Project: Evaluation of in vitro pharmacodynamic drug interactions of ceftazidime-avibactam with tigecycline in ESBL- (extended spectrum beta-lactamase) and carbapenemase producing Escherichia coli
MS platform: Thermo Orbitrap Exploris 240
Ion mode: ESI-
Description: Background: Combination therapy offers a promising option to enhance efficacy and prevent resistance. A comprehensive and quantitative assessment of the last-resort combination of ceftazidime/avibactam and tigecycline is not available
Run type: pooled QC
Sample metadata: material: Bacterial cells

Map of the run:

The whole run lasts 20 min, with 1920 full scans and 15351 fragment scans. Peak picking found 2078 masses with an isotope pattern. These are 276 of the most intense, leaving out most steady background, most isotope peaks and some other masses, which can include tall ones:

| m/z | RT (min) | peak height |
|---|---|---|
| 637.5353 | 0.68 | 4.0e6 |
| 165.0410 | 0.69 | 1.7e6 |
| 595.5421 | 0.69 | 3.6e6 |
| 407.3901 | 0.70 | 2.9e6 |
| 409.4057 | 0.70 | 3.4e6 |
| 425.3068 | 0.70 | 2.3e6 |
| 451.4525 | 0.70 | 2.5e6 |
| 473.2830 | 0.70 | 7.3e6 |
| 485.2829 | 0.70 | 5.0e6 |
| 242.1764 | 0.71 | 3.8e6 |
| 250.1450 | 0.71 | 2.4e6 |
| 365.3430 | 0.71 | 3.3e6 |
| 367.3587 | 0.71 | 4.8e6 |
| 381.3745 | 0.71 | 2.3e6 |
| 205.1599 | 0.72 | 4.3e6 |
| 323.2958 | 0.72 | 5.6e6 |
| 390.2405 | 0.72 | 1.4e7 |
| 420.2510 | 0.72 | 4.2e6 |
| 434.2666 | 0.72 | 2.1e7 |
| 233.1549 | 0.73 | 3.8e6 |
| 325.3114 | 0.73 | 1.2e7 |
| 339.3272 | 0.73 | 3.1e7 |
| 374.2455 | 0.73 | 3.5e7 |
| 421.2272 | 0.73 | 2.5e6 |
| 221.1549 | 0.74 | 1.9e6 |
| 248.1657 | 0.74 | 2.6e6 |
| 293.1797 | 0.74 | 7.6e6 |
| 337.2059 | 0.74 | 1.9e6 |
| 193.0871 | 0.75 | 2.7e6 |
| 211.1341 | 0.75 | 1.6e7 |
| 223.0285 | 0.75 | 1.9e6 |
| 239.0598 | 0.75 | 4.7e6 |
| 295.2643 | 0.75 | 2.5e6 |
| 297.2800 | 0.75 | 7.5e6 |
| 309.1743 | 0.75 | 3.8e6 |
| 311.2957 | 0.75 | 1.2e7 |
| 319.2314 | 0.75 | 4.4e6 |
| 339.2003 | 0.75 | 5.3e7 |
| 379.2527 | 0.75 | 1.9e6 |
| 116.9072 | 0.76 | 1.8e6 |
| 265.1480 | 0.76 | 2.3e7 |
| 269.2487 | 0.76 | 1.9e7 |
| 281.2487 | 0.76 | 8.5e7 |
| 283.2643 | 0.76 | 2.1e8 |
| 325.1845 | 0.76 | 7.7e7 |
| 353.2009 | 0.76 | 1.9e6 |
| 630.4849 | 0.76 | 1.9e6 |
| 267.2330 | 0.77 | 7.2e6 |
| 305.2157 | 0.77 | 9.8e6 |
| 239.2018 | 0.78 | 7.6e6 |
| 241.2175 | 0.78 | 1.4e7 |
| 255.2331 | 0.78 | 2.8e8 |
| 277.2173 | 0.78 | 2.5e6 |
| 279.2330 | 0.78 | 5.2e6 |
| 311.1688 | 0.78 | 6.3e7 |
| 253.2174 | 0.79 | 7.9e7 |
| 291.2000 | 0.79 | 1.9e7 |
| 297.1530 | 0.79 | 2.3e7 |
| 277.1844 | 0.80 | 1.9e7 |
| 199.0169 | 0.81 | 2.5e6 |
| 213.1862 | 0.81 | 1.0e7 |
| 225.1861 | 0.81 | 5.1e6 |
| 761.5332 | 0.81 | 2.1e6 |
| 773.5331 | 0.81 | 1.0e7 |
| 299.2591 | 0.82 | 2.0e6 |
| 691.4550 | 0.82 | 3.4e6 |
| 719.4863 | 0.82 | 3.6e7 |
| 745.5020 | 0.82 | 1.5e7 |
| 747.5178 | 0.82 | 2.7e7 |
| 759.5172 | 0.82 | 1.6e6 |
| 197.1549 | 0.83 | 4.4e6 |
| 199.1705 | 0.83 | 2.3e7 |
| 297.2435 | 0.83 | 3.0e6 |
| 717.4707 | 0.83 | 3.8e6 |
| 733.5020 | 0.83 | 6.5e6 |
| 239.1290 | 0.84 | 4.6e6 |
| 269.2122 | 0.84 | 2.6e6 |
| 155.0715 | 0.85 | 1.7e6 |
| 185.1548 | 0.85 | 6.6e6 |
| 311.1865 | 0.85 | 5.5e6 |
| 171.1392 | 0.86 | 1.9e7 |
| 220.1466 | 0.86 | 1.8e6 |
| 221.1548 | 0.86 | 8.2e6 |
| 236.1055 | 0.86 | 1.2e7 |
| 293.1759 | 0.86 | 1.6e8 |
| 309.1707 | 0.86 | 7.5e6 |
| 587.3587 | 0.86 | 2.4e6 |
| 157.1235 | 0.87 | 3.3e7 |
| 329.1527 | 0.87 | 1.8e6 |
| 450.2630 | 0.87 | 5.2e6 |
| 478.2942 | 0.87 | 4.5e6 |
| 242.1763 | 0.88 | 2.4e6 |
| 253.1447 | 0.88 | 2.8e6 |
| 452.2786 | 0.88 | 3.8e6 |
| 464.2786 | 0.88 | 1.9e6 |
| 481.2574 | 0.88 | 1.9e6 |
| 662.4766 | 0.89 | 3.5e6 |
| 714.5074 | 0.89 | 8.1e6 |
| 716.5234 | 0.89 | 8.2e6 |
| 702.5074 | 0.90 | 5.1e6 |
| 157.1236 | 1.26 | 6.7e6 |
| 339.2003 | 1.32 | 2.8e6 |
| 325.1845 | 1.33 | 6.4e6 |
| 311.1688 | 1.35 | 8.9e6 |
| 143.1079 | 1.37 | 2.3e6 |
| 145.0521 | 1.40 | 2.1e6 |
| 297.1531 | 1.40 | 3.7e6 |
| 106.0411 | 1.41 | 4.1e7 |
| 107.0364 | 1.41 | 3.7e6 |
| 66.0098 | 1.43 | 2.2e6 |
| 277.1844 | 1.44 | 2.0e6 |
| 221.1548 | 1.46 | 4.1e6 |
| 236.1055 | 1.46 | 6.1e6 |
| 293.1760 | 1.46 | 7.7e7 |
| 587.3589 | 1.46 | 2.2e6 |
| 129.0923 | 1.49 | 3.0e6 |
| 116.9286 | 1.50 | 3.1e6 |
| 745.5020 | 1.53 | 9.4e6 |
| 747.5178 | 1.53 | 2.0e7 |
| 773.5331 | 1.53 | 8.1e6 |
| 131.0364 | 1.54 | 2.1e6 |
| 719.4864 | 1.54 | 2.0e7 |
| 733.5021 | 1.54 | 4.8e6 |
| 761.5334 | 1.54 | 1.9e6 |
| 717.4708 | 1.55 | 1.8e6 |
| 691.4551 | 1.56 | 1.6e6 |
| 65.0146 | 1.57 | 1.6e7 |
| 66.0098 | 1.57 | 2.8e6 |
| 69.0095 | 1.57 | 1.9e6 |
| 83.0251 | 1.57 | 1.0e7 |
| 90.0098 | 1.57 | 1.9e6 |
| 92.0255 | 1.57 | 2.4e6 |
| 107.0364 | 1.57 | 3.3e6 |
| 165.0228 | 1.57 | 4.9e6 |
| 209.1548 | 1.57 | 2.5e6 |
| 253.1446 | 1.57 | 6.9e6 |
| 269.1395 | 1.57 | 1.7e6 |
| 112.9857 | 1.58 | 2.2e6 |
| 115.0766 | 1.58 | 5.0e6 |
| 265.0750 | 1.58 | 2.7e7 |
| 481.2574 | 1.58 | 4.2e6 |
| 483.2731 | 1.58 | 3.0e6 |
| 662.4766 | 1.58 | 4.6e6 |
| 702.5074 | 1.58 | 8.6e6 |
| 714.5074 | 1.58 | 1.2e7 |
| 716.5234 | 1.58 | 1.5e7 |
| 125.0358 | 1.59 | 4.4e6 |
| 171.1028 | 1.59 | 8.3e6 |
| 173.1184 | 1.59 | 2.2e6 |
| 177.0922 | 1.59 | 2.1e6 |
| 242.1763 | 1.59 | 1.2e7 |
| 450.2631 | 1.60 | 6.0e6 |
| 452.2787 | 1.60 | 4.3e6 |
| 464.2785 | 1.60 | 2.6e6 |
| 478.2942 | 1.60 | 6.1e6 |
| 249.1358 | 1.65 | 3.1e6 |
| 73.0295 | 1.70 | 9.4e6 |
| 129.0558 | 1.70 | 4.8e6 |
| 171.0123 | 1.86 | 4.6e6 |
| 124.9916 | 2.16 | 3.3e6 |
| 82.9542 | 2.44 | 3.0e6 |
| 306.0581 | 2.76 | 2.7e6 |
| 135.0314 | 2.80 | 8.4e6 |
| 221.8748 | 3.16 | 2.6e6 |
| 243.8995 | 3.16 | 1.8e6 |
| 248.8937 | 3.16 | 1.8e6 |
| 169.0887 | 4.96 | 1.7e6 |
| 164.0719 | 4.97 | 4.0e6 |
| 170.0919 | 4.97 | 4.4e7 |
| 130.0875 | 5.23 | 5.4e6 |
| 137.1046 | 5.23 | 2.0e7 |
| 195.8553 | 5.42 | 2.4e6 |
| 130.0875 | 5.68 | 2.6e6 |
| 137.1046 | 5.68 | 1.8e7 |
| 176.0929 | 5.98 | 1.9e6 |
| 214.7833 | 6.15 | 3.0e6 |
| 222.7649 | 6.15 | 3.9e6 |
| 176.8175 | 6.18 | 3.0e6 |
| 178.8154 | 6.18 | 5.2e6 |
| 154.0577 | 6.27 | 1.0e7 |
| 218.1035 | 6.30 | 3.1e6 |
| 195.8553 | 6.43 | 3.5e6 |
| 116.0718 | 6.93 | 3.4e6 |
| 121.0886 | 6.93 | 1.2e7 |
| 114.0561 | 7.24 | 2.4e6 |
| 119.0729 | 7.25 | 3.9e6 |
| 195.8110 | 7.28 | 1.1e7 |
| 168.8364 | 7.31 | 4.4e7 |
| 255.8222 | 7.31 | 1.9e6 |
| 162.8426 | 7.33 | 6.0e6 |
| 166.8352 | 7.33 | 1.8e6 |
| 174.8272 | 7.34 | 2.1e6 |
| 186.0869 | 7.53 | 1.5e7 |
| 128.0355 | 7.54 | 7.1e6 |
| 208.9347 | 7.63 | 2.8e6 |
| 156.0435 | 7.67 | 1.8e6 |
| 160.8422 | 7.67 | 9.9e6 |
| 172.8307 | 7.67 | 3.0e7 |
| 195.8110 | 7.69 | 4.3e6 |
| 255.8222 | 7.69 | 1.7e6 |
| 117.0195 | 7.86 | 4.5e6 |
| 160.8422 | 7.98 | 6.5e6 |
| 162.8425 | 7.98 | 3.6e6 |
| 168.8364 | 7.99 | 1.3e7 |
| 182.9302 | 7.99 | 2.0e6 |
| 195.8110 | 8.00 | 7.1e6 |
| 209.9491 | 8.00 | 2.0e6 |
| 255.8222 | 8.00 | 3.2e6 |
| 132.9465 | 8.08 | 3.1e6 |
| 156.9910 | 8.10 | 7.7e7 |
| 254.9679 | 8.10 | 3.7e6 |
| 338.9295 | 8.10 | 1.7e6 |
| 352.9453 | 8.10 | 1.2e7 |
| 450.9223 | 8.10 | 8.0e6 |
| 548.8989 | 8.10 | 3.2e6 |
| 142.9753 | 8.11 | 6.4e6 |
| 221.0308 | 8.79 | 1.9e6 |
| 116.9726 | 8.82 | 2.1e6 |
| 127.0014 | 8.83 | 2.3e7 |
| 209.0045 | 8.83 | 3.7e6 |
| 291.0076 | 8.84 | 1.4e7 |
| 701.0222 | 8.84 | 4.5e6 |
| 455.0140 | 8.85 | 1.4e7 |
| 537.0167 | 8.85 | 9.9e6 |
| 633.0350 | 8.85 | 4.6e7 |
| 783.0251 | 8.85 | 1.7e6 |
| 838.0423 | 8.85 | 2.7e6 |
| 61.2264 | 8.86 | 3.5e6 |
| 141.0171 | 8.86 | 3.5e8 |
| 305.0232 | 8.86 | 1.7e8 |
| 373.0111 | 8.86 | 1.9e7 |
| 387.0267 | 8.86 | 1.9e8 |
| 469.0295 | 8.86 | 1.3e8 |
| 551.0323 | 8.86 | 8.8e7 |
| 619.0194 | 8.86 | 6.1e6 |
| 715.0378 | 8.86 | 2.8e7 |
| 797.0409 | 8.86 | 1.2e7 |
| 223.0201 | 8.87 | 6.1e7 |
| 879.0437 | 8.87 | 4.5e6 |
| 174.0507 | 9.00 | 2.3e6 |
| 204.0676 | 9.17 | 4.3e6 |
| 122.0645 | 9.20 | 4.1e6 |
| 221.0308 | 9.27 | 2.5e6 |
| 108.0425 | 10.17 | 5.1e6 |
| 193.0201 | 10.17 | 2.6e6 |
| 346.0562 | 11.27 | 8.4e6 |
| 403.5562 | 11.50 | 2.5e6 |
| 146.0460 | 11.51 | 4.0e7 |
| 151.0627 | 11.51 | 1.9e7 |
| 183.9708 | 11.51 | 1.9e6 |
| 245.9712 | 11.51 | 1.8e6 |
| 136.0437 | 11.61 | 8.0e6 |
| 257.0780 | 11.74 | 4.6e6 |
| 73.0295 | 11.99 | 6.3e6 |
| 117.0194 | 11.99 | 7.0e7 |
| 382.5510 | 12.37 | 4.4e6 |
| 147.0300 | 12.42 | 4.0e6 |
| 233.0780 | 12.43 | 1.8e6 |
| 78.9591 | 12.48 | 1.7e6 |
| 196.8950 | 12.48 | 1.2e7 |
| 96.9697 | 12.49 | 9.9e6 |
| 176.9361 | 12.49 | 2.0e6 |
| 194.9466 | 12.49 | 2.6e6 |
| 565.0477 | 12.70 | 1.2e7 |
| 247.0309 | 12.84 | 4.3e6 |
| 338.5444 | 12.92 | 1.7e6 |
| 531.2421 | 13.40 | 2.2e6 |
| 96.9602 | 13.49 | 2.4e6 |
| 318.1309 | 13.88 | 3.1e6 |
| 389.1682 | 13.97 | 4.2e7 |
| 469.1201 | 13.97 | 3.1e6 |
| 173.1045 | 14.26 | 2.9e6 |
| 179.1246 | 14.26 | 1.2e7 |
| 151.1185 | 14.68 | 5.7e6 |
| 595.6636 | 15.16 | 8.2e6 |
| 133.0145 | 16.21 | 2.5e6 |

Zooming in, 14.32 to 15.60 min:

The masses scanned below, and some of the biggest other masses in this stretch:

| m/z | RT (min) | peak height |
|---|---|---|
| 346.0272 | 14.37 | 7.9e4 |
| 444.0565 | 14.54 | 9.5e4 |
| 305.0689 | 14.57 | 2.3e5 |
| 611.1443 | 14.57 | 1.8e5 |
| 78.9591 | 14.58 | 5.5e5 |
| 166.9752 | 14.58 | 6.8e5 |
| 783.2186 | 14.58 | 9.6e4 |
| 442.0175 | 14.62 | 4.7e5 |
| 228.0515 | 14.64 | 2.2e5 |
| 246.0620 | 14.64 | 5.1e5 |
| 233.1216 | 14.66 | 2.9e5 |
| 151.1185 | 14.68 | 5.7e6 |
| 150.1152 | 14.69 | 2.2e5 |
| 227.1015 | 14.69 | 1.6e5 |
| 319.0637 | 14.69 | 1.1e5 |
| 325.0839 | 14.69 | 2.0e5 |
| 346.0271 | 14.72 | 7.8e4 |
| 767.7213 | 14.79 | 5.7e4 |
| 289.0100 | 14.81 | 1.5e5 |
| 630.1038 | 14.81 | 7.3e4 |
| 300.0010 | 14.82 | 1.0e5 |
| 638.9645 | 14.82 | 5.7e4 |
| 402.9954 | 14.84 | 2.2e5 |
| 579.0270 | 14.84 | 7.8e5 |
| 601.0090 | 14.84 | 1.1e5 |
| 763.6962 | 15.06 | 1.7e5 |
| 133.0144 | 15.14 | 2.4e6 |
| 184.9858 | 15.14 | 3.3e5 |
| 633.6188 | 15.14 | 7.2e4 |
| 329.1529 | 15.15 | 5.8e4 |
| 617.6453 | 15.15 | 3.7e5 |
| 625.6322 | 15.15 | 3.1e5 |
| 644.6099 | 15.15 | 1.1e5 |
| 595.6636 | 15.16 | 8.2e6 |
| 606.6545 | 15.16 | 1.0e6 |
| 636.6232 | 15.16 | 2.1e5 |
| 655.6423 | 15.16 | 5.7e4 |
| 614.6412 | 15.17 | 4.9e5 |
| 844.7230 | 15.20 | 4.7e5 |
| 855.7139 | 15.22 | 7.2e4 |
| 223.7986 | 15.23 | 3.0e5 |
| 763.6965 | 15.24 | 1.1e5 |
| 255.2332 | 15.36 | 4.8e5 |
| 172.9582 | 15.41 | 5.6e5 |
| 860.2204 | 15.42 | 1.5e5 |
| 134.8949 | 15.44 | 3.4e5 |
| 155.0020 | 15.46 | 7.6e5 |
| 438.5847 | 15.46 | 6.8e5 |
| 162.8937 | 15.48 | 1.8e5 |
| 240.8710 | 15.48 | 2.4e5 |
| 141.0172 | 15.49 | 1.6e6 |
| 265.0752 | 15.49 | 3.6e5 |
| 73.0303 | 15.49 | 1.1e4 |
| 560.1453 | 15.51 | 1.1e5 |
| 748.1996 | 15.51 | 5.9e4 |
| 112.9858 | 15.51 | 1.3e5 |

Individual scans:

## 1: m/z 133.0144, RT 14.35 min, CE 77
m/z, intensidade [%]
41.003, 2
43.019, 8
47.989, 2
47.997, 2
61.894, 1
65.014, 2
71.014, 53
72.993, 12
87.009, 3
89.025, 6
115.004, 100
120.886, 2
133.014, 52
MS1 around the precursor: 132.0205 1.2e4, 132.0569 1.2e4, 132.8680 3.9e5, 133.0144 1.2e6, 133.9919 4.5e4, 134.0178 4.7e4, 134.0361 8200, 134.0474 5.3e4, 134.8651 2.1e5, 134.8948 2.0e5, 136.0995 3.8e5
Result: Level 2: Malic acid | C4H6O5 | [M-H]- | O=C(O)CC(O)C(=O)O. (Hydroxy acids and derivatives).
Peak formulas, by exact mass:
  41.003: C2HO- loss of C2H4O4
  43.019: C2H3O- loss of C2H2O4
  71.014: C3H3O2- loss of CH2O3
  72.993: C2HO3- loss of C2H4O2
  87.009: C3H3O3- loss of CH2O2
  89.025: C3H5O3- loss of CO2
  115.004: C4H3O4- loss of H2O
  133.014: precursor

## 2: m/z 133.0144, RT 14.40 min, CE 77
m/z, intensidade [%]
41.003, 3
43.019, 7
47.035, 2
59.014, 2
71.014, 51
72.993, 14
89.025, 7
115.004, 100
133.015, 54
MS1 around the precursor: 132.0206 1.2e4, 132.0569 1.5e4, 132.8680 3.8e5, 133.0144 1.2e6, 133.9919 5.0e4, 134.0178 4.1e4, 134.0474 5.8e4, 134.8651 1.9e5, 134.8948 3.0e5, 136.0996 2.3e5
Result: [M-H]- of Malic acid (C4H6O5); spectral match. O=C(O)CC(O)C(=O)O. (Organic acids and derivatives > Hydroxy acids and derivatives).
Peak formulas, by exact mass:
  41.003: C2HO- loss of C2H4O4
  43.019: C2H3O- loss of C2H2O4
  59.014: C2H3O2- acetate or sugar cross-ring ion
  71.014: C3H3O2- loss of CH2O3
  72.993: C2HO3- loss of C2H4O2
  89.025: C3H5O3- loss of CO2
  115.004: C4H3O4- loss of H2O
  133.015: precursor

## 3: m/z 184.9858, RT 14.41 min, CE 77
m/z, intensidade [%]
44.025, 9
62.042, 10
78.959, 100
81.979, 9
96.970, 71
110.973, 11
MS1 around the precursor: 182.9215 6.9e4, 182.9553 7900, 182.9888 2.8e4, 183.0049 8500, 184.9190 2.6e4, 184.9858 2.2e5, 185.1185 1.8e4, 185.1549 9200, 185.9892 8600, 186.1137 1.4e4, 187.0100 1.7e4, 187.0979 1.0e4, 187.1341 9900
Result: C3H6O7P-; most likely C3H7O7P as [M-H]-. No structure assigned. Confidence 0.96.
Peak formulas, by exact mass:
  78.959: O3P- loss of C3H6O4
  96.970: H2O4P- loss of C3H4O3
Structure candidates for C3H7O7P [M-H]-, most likely first:
  3-phosphoglyceric acid, O=C(O)C(O)COP(=O)(O)O: 0.11
  2-phosphoglyceric acid, O=C(O)C(CO)OP(=O)(O)O: 0.11
  other: 0.78

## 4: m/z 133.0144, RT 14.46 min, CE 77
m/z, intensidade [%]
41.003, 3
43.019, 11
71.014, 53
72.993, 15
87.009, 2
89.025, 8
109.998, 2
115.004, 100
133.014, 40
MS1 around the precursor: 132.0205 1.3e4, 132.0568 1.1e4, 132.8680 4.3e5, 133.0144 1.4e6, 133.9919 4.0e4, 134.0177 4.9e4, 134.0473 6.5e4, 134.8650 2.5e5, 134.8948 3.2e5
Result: [M-H]- of Malic acid (C4H6O5); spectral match. O=C(O)CC(O)C(=O)O Regioisomers cannot be ruled out by MS2. Compound class: Hydroxy acids and derivatives.
Peak formulas, by exact mass:
  41.003: C2HO- loss of C2H4O4
  43.019: C2H3O- loss of C2H2O4
  71.014: C3H3O2- loss of CH2O3
  72.993: C2HO3- loss of C2H4O2
  87.009: C3H3O3- loss of CH2O2
  89.025: C3H5O3- loss of CO2
  115.004: C4H3O4- loss of H2O
  133.014: precursor

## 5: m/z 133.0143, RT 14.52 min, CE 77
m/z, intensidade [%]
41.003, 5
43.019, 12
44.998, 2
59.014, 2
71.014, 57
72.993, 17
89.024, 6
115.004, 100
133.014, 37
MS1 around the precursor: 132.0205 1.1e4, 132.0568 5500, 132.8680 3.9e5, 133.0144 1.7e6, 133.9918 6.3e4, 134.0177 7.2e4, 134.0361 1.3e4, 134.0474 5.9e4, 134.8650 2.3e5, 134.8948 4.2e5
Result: [M-H]-, C4H6O5, C(O)(CC(=O)O)C(=O)O, Malic acid [level 2]. Compound class: Hydroxy acids and derivatives.
Peak formulas, by exact mass:
  41.003: C2HO- loss of C2H4O4
  43.019: C2H3O- loss of C2H2O4
  44.998: CHO2- loss of C3H4O3
  59.014: C2H3O2- acetate or sugar cross-ring ion
  71.014: C3H3O2- loss of CH2O3
  72.993: C2HO3- loss of C2H4O2
  89.024: C3H5O3- loss of CO2
  115.004: C4H3O4- loss of H2O
  133.014: precursor

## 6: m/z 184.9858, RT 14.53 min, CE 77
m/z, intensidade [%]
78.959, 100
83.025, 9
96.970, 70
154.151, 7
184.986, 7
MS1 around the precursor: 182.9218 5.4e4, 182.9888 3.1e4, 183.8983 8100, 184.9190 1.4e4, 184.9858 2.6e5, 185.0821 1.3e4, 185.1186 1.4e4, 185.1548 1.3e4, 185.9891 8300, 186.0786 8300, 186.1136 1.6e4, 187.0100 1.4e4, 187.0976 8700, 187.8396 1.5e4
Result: C3H6O7P-; most likely C3H7O7P as [M-H]-. No structure assigned. Confidence 1.00.
Peak formulas, by exact mass:
  78.959: O3P- loss of C3H6O4
  96.970: H2O4P- loss of C3H4O3
  184.986: precursor

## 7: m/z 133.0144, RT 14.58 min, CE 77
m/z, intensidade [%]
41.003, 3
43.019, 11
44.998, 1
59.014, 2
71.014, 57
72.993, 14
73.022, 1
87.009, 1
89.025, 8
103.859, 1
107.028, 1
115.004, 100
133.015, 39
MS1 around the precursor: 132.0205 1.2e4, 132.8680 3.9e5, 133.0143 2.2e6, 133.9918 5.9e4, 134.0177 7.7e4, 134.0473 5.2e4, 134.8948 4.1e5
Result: Neutral formula C4H6O5 ([M-H]-); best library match Malic acid, SMILES O=C(O)CC(O)C(=O)O. (Hydroxy acids and derivatives).
Peak formulas, by exact mass:
  41.003: C2HO- loss of C2H4O4
  43.019: C2H3O- loss of C2H2O4
  44.998: CHO2- loss of C3H4O3
  59.014: C2H3O2- acetate or sugar cross-ring ion
  71.014: C3H3O2- loss of CH2O3
  72.993: C2HO3- loss of C2H4O2
  87.009: C3H3O3- loss of CH2O2
  89.025: C3H5O3- loss of CO2
  115.004: C4H3O4- loss of H2O
  133.015: precursor

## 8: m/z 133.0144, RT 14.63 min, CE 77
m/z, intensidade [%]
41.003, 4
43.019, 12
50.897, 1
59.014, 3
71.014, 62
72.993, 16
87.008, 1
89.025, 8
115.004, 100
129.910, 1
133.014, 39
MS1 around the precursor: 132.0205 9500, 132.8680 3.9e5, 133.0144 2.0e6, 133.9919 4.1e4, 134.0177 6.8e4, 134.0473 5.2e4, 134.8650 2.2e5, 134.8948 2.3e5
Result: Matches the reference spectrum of Malic acid. Formula C4H6O5, ion [M-H]-, structure O=C(O)CC(O)C(=O)O. Belongs to Organic acids and derivatives > Hydroxy acids and derivatives.
Peak formulas, by exact mass:
  41.003: C2HO- loss of C2H4O4
  43.019: C2H3O- loss of C2H2O4
  59.014: C2H3O2- acetate or sugar cross-ring ion
  71.014: C3H3O2- loss of CH2O3
  72.993: C2HO3- loss of C2H4O2
  87.008: C3H3O3- loss of CH2O2
  89.025: C3H5O3- loss of CO2
  115.004: C4H3O4- loss of H2O
  133.014: precursor

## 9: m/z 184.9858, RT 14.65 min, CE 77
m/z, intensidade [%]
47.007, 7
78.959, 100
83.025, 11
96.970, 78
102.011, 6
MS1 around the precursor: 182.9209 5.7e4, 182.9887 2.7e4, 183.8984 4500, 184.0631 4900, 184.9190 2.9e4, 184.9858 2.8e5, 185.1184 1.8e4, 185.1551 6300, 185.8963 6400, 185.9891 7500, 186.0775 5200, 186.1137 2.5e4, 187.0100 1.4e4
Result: C3H6O7P-; most likely C3H7O7P as [M-H]-. No structure assigned. Confidence 0.96.
Peak formulas, by exact mass:
  78.959: O3P- loss of C3H6O4
  96.970: H2O4P- loss of C3H4O3
Structure candidates for C3H7O7P [M-H]-, most likely first:
  3-phosphoglyceric acid, O=C(O)C(O)COP(=O)(O)O: 0.08
  2-phosphoglyceric acid, O=C(O)C(CO)OP(=O)(O)O: 0.08
  other: 0.84

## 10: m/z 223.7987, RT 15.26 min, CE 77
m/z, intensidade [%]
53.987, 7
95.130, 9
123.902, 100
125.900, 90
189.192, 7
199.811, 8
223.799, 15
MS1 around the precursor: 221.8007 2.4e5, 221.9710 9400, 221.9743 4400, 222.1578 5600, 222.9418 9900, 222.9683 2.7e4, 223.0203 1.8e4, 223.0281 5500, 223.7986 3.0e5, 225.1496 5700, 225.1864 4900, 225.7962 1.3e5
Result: Reads as inorganic or metal-containing ion. Confidence 0.65.

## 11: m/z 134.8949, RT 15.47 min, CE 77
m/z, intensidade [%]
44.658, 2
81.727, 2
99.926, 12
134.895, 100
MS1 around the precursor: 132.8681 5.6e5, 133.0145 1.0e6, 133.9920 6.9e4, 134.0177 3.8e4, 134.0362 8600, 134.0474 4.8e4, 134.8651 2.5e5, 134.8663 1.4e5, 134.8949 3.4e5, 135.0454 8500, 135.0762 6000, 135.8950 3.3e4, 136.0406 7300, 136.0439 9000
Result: Reads as inorganic or metal-containing ion. This scan alone may not settle the call. Confidence 0.78. The spectrum may be mixed.

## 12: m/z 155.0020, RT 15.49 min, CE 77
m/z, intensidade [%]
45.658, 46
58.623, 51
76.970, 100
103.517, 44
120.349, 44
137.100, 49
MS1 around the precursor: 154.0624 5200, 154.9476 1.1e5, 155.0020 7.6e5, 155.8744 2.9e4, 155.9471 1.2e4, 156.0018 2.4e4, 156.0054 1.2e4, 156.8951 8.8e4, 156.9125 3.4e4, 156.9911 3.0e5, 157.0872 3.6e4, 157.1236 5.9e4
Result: The ion is C3H7O5S-. This scan alone may not settle the call.

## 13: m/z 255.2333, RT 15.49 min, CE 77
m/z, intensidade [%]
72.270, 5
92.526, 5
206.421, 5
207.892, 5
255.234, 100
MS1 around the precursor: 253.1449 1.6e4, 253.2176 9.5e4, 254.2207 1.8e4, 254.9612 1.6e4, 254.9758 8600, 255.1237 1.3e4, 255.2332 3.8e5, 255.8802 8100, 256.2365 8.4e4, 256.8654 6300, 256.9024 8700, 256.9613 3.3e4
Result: The ion is C16H31O2-. This scan alone may not settle the call.

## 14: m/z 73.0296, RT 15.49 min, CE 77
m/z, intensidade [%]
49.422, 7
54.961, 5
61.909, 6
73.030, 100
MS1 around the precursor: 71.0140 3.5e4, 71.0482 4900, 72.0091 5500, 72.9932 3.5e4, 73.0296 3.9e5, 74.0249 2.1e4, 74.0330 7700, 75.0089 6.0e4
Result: Tentative composition C3H5O2-. This scan alone may not settle the call.

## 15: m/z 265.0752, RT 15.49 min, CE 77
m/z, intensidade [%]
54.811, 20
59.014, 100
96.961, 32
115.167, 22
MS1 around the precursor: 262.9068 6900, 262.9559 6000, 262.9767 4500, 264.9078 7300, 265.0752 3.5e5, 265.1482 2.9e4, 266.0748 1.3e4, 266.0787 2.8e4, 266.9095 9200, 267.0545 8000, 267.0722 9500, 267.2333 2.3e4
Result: The ion is C10H17O6S-. This scan alone may not settle the call. Confidence 0.93.
Peak formulas, by exact mass:
  59.014: C2H3O2-
  96.961: HO4S- loss of C10H16O2

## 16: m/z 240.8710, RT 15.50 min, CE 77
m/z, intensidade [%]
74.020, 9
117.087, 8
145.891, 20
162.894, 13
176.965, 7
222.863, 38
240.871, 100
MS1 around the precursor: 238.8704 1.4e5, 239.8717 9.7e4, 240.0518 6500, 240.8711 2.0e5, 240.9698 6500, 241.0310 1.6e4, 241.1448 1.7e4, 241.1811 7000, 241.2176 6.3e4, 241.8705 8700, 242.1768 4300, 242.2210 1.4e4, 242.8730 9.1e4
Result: Reads as inorganic or metal-containing ion. Confidence 0.80.

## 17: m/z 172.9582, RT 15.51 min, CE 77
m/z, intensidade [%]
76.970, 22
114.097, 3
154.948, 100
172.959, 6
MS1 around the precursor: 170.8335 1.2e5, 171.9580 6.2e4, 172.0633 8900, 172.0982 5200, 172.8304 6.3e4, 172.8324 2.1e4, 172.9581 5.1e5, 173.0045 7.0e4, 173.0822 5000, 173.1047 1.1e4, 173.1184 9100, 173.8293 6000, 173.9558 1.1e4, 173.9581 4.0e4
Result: Tentative composition C2H5O5S2-. This scan alone may not settle the call. Confidence 0.87.
Peak formulas, by exact mass:
  76.970: CHO2S- loss of CH4O3S
  154.948: C2H3O4S2- loss of H2O
  172.959: precursor

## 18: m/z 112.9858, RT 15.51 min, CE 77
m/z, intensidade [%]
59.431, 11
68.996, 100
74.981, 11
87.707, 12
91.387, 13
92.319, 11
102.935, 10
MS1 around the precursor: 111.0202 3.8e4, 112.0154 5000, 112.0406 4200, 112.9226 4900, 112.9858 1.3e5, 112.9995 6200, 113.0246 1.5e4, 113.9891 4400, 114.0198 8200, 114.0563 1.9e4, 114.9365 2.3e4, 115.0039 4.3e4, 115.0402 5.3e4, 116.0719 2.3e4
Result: [M-H]- of C2HF3O2; best candidate, uncertain: Trifluoroacetic acid, O=C(O)C(F)(F)F. Confidence 0.60. Class: Carboxylic acids and derivatives.
Peak formulas, by exact mass:
  68.996: CF3- loss of CO2
Structure candidates for C2HF3O2 [M-H]-, most likely first:
  Trifluoroacetic acid, O=C(O)C(F)(F)F: 0.60
  2,2-difluoro-2-hydroxyacetyl fluoride, O=C(F)C(O)(F)F: 0.08
  3,3,4-trifluorodioxetane, FC1OOC1(F)F: 0.04
  other: 0.28

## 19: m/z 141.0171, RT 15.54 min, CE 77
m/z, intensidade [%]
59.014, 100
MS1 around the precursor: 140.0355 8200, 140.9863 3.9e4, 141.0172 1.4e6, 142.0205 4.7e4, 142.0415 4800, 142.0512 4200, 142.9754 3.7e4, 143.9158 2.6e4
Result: Tentative composition C4H6NaO4-. Another ion of the same compound would help confirm this. Confidence 0.82.
Peak formulas, by exact mass:
  59.014: C2H3O2- loss of C2H3NaO2

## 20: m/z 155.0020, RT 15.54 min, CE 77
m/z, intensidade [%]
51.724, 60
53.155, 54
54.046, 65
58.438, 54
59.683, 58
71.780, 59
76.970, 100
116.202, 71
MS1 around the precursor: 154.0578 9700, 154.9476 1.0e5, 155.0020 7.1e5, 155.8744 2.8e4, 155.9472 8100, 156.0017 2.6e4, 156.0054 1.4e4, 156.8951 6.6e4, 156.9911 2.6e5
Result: The ion is C3H7O5S-. This scan alone may not settle the call.

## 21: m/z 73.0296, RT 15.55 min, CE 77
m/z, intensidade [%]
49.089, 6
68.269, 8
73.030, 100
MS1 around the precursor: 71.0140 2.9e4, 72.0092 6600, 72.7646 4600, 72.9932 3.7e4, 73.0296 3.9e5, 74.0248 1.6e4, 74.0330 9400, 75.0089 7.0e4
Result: The ion is C3H5O2-. This scan alone may not settle the call.

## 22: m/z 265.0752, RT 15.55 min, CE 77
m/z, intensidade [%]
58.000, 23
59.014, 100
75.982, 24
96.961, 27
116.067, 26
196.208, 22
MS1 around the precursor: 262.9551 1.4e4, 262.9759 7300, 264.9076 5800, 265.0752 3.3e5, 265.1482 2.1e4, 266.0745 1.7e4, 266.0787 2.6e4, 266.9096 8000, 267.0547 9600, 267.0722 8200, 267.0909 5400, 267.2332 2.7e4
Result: The ion is C10H17O6S-. This scan alone may not settle the call. Confidence 0.91.
Peak formulas, by exact mass:
  59.014: C2H3O2-
  96.961: HO4S- loss of C10H16O2

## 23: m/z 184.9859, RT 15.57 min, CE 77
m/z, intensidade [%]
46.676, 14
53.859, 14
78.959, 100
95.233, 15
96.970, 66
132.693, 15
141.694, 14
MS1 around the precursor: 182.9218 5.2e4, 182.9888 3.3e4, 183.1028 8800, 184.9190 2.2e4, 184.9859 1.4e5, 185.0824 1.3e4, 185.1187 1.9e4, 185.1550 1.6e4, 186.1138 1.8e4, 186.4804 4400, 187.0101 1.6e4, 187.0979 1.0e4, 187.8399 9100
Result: [M-H]- of C3H7O7P; best candidate, uncertain: 3-phosphoglyceric acid, O=C(O)C(O)COP(=O)(O)O. Confidence 0.59.
Peak formulas, by exact mass:
  78.959: O3P- loss of C3H6O4
  96.970: H2O4P- loss of C3H4O3
Structure candidates for C3H7O7P [M-H]-, most likely first:
  3-phosphoglyceric acid, O=C(O)C(O)COP(=O)(O)O: 0.59
  2-phosphoglyceric acid, O=C(O)C(CO)OP(=O)(O)O: 0.22
  phosphono 2,3-dihydroxypropanoate, O=C(OP(=O)(O)O)C(O)CO: 0.03
  other: 0.16

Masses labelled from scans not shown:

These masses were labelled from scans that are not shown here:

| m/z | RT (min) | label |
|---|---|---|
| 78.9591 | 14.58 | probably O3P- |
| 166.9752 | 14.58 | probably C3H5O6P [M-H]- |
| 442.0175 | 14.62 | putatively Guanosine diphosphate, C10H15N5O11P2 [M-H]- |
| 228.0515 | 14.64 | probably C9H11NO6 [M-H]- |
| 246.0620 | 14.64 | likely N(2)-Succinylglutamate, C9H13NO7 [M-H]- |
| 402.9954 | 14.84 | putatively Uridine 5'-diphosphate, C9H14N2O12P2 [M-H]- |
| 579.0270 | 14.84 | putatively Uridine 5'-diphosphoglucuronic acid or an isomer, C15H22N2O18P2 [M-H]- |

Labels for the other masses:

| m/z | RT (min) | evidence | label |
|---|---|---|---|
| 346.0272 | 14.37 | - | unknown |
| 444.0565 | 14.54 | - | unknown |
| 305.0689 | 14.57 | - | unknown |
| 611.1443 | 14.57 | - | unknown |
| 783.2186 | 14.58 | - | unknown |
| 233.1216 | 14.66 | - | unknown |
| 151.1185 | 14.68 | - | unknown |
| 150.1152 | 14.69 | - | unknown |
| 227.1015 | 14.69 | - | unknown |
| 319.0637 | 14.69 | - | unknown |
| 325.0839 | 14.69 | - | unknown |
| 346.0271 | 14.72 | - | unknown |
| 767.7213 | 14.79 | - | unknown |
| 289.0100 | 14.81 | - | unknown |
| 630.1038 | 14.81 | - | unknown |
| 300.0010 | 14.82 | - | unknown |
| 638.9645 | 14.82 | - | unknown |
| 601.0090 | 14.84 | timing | probably [M+Na-2H]- of the molecule that gives 579.0270 (putatively Uridine 5'-diphosphoglucuronic acid or an isomer) |
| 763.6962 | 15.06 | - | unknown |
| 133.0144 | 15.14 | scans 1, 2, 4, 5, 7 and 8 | putatively Malic acid, C4H6O5 [M-H]- |
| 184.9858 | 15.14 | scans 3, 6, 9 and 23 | tentatively 3-phosphoglyceric acid, C3H7O7P [M-H]- |
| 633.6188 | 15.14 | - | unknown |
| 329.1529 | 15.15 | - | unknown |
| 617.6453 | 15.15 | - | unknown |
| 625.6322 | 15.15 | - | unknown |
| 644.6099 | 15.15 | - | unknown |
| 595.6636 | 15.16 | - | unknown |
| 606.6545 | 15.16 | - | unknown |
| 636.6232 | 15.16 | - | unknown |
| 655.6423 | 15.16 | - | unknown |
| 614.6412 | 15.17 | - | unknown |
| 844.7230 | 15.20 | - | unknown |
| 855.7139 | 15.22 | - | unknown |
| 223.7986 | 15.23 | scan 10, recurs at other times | probably an inorganic or metal-containing ion (perhaps background, or a peak's tail) |
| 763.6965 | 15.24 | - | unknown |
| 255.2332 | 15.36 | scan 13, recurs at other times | probably C16H31O2- (perhaps background, or a peak's tail) |
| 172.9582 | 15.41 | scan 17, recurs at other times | tentatively C2H5O5S2- (perhaps background, or a peak's tail) |
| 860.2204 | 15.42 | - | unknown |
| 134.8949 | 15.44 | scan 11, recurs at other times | probably an inorganic or metal-containing ion (perhaps background, or a peak's tail) |
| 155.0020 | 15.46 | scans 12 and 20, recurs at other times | probably C3H7O5S- (perhaps background, or a peak's tail) |
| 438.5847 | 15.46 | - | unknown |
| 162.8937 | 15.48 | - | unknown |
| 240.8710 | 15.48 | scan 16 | probably an inorganic or metal-containing ion |
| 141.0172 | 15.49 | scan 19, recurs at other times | tentatively C4H6NaO4- (perhaps background, or a peak's tail) |
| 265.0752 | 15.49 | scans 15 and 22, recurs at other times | probably C10H17O6S- (perhaps background, or a peak's tail) |
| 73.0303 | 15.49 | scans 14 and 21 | tentatively C3H5O2- |
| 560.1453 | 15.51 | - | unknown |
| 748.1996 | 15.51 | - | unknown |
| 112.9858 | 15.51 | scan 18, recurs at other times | tentatively Trifluoroacetic acid, C2HF3O2 [M-H]-, usually a lab contaminant (perhaps background, or a peak's tail) |

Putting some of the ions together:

- At 14.84 min, 2 masses probably come from one molecule, putatively Uridine 5'-diphosphoglucuronic acid or an isomer (C15H22N2O18P2): 579.0270 [M-H]- and 601.0090 [M+Na-2H]-.